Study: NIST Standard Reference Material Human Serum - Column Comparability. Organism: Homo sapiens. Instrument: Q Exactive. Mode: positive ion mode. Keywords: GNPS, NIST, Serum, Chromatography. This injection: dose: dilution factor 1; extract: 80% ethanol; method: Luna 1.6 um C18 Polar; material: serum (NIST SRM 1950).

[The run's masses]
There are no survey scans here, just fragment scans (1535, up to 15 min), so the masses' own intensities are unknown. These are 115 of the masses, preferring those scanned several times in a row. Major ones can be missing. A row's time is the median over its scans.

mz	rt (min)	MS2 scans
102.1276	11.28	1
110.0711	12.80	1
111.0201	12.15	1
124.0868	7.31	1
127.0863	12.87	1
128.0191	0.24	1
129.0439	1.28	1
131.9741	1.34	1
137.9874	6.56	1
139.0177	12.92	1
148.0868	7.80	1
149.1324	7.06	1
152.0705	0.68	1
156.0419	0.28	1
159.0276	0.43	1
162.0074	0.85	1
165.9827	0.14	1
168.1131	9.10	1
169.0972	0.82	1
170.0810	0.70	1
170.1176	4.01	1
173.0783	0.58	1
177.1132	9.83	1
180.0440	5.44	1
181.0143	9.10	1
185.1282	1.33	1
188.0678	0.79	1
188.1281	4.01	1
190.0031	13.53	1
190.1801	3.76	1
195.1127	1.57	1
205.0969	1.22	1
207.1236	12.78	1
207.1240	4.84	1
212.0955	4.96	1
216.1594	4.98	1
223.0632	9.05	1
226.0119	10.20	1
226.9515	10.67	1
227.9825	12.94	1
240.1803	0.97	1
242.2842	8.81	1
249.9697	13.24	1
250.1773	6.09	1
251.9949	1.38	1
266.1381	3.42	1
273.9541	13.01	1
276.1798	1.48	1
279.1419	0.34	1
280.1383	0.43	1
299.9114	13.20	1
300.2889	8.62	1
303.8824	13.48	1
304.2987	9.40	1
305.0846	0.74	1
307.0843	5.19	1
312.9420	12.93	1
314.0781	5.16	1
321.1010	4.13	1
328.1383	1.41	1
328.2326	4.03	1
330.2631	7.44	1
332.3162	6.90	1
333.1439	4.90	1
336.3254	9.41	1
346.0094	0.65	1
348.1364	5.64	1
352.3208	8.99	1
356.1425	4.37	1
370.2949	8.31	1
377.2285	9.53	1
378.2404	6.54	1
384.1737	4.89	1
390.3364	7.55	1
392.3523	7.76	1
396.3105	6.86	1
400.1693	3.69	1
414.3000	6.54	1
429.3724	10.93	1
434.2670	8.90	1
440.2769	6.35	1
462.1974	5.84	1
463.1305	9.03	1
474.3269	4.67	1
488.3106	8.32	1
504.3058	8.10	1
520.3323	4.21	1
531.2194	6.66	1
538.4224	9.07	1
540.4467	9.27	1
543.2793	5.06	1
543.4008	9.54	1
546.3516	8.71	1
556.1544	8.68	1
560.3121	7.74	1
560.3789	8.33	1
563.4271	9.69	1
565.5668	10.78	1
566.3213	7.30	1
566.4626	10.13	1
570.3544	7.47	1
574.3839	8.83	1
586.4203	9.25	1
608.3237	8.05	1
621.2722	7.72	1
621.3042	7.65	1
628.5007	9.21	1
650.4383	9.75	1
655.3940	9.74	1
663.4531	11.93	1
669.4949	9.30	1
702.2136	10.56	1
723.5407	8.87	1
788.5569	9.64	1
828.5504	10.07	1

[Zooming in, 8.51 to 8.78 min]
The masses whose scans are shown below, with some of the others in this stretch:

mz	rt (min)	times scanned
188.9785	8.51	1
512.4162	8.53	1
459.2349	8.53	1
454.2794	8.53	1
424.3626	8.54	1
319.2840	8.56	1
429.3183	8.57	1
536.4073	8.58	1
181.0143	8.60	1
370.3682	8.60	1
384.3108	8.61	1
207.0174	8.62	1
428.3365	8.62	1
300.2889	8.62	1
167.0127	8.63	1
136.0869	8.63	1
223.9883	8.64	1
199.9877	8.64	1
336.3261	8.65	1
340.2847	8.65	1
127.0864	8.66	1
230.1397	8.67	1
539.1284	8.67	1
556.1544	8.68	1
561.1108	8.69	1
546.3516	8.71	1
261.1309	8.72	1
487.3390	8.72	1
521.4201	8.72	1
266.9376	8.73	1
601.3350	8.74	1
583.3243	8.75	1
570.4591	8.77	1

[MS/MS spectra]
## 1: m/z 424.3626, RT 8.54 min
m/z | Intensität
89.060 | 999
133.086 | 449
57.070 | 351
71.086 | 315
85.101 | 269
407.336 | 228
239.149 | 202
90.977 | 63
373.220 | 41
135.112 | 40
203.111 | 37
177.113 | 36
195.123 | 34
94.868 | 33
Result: Precursor loses NH3 to 407.336. Fragments: 71.086 C5H11+, 57.070 C4H9+. [M+NH4]+ of C22H46O6; a weak lead is Laureth-5, CCCCCCCCCCCCOCCOCCOCCOCCOCCO or something close to it.

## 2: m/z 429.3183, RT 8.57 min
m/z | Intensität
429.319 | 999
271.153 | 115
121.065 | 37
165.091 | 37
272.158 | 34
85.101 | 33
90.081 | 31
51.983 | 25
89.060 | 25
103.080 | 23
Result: Comes out with scan 1, and together they fit one molecule, C22H46O6, as [M+NH4]+ there and [M+Na]+ here. That would make the ion C22H46NaO6+.

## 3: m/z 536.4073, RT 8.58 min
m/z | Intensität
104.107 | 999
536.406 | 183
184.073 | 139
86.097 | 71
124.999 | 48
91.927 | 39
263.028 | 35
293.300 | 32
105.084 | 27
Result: Fragments: 184.073 C5H15NO4P+, 104.107 C5H14NO+. Likely formula C28H58NO6P ([M+H]+, ion C28H59NO6P+).

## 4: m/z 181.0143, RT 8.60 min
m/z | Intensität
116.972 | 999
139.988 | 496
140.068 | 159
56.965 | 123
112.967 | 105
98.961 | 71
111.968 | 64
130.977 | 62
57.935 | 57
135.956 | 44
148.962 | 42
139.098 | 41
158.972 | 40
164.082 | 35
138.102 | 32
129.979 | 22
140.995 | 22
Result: Reads as inorganic or metal-containing ion.

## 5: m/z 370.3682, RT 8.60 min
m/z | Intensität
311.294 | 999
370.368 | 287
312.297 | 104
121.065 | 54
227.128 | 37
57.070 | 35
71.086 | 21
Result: [M]+ of C23H48NO2; a weak lead is Choline stearate, CCCCCCCCCCCCCCCCCC(=O)OCC[N+](C)(C)C or something close to it.
Structure candidates for C23H48NO2 [M]+, most likely first:
  0.46 Choline stearate, CCCCCCCCCCCCCCCCCC(=O)OCC[N+](C)(C)C
  0.54 not listed

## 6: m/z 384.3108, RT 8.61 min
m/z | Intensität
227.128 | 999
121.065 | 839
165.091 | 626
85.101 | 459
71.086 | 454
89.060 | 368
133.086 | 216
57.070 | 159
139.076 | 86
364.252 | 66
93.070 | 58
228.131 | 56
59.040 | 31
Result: Fragments: 227.128 C12H19O4+, 165.091 C10H13O2+, 121.065 C8H9O+. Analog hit: MG 18:3 | [M+NH4]+ | delta +14.0157 | +CH2. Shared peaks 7, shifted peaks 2. Formula C22H38O4, [M+NH4]+. Probably one more CH2 (methylated form or homolog); the site is not known. The scaffold is a hypothesis.

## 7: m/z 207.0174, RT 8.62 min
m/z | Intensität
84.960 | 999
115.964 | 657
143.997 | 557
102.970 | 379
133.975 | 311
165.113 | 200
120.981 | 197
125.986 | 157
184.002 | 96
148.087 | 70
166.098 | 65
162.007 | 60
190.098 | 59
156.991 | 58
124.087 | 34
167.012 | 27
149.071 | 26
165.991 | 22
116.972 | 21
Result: Reads as inorganic or metal-containing ion.

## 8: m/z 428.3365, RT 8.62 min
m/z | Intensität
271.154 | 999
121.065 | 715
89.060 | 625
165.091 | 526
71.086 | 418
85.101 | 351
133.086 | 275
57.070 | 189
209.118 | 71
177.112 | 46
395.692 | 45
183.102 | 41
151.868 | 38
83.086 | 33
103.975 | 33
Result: Peaks explained: 271.154 C14H23O5+, 165.091 C10H13O2+, 121.065 C8H9O+. Composition C24H46NO5+; not identified further.

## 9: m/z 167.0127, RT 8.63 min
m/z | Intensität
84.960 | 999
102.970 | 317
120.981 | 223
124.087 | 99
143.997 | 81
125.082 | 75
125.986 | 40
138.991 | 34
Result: Reads as inorganic or metal-containing ion.

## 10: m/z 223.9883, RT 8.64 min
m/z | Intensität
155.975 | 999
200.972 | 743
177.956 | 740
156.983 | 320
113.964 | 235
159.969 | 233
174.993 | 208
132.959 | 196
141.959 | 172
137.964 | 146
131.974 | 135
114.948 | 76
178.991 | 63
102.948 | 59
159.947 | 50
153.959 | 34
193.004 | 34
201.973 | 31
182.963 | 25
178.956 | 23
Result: Reads as inorganic or metal-containing ion.

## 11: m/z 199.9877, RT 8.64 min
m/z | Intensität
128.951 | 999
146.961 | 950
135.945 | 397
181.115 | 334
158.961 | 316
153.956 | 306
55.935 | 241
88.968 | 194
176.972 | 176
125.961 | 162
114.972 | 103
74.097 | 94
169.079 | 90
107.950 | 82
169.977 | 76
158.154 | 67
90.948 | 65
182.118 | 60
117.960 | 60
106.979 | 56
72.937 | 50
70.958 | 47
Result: Reads as inorganic or metal-containing ion.

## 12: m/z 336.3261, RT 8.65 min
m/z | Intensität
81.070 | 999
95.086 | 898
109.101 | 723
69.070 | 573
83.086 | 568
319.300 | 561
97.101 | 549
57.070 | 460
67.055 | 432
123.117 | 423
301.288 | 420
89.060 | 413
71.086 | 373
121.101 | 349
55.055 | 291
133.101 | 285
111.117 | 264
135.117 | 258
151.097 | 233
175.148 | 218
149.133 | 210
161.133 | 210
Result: Composition C22H42NO+; not identified further.

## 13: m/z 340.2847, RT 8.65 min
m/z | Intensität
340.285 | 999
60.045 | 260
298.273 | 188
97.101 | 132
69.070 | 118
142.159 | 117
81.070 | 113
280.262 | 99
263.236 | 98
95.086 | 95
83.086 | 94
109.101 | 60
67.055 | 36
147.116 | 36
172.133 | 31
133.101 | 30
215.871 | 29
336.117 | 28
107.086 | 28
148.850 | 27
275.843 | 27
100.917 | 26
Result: Precursor loses C2H2O to 298.273. Peaks explained: 298.273 C18H36NO2+, 97.101 C7H13+, 69.070 C5H9+, 60.045 C2H6NO+. Likely formula C20H37NO3 ([M+H]+, ion C20H38NO3+).

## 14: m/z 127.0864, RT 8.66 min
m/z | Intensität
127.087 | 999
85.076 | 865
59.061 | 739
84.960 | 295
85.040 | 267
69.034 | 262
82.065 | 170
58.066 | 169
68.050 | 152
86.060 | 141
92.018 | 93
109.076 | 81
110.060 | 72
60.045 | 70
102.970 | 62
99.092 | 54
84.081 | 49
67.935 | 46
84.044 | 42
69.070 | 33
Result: Precursor loses C2H2O to 85.076, C3H6 to 85.040, CH3NO to 82.065. Assigned ions: 85.076 C4H9N2+, 59.061 C2H7N2+. Tentatively 2,4-dimethyl-4,5-dihydro-1H-pyrimidin-6-one, CC1=NC(C)CC(=O)N1 (C6H10N2O, [M+H]+).
Structure candidates for C6H10N2O [M+H]+, most likely first:
  0.63 2,4-dimethyl-4,5-dihydro-1H-pyrimidin-6-one, CC1=NC(C)CC(=O)N1
  0.04 2-methyl-1,4,5,6-tetrahydro-1,3-diazepin-7-one, CC1=NCCCC(=O)N1
  0.33 not listed

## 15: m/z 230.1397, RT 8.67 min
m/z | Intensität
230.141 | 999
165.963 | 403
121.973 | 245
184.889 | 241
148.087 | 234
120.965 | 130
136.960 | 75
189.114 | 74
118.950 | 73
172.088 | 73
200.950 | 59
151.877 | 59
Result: Tentative composition C12H16N5+. Another ion of the same compound would help confirm this.

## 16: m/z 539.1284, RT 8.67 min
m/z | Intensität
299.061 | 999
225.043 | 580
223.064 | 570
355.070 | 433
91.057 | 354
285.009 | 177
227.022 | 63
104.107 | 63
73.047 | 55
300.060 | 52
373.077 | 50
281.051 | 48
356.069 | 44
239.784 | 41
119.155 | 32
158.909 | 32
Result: Reads as siloxane background ion.

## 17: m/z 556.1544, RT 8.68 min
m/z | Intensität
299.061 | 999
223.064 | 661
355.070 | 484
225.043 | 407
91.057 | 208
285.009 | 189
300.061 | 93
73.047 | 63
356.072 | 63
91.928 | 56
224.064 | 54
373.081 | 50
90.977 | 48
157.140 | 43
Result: Reads as siloxane background ion.

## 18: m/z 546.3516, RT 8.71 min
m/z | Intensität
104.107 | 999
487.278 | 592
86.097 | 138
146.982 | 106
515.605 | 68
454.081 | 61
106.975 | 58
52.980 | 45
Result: Precursor loses C3H9N to 487.278. Fragment formulas: 146.982 C2H5NaO4P+, 104.107 C5H14NO+, 86.097 C5H12N+. A weak lead: LPC 18:0, C26H54NO7P, [M+Na]+.

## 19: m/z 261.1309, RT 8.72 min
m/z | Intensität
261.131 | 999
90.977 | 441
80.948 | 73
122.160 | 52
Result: Composition C10H22NaO6+; not identified further. Another ion of the same compound would help confirm this.

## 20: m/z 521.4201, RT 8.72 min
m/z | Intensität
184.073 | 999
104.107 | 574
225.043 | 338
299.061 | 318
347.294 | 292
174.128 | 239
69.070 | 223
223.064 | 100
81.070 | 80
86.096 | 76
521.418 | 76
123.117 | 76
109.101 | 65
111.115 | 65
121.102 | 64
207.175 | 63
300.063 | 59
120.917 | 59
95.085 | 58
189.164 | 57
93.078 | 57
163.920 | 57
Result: Fragments with one fitting formula: 174.128 C12H16N+, 104.107 C5H14NO+, 86.096 C5H12N+, 81.070 C6H9+, 69.070 C5H9+. Often a marker: 104.107 (choline); isomers are possible. Formula: undetermined. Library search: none.

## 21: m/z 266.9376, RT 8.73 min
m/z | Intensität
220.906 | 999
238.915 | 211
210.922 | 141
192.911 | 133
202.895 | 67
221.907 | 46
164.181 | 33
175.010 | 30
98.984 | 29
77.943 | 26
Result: Reads as inorganic or metal-containing ion.

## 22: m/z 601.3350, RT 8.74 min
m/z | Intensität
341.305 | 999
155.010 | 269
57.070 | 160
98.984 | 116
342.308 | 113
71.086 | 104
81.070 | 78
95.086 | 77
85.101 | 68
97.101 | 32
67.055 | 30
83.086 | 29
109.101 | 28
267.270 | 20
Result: Assigned ions: 341.305 C21H41O3+, 155.010 C3H8O5P+. [M+H]+ of LPI 18:0, C27H53O12P.

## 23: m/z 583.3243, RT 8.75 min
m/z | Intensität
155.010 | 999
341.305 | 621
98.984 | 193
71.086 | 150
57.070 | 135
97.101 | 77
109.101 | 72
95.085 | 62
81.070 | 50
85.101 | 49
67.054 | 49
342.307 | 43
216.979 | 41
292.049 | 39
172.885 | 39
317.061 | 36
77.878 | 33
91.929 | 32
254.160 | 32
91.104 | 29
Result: Elutes with scan 22, and together they fit one molecule, C27H53O12P, as [M+H]+ there and [M+H-H2O]+ here. [M+H-H2O]+ of LPI 18:0, C27H53O12P.

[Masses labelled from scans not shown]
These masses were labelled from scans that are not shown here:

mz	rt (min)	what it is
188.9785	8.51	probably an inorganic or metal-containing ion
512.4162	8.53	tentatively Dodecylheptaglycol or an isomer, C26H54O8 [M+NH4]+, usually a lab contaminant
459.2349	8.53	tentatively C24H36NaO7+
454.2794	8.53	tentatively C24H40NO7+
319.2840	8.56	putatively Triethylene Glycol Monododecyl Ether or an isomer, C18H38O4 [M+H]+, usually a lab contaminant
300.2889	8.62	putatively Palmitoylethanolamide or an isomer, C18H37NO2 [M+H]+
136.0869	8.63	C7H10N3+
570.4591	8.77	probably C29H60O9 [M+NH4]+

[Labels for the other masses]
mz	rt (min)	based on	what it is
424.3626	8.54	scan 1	tentatively Laureth-5 or an isomer, C22H46O6 [M+NH4]+, usually a lab contaminant
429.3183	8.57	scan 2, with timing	probably [M+Na]+ of the molecule that gives 424.3626 (tentatively Laureth-5 or an isomer), usually a lab contaminant
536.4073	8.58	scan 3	probably C28H58NO6P [M+H]+
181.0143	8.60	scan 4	probably an inorganic or metal-containing ion
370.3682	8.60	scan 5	tentatively Choline stearate or an isomer, C23H48NO2 [M]+
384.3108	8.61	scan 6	probably C22H38O4 [M+NH4]+
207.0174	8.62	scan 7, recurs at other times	probably an inorganic or metal-containing ion (perhaps background, or a peak's tail)
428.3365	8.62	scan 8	C24H46NO5+
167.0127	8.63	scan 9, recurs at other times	probably an inorganic or metal-containing ion (perhaps background, or a peak's tail)
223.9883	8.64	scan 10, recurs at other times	probably an inorganic or metal-containing ion (perhaps background, or a peak's tail)
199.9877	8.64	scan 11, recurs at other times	probably an inorganic or metal-containing ion (perhaps background, or a peak's tail)
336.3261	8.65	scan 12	C22H42NO+
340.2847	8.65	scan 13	probably C20H37NO3 [M+H]+
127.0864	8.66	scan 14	tentatively 2,4-dimethyl-4,5-dihydro-1H-pyrimidin-6-one, C6H10N2O [M+H]+
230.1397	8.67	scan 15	tentatively C12H16N5+
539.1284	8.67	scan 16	probably a siloxane background ion
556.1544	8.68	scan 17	probably a siloxane background ion
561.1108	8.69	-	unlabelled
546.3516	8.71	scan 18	tentatively LPC 18:0, C26H54NO7P [M+Na]+
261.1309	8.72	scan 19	probably C10H22NaO6+
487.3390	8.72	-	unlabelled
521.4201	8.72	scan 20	unlabelled
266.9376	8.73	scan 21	probably an inorganic or metal-containing ion
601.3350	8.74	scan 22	LPI 18:0, C27H53O12P [M+H]+
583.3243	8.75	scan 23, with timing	probably [M+H-H2O]+ of the molecule that gives 601.3350 (LPI 18:0)

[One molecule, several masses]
- At 8.54 min, 2 masses probably come from one molecule, tentatively Laureth-5 or an isomer (C22H46O6), usually a lab contaminant: 424.3626 [M+NH4]+ and 429.3183 [M+Na]+.
- At 8.74 min, 2 masses probably come from one molecule, LPI 18:0 (C27H53O12P): 601.3350 [M+H]+ and 583.3243 [M+H-H2O]+.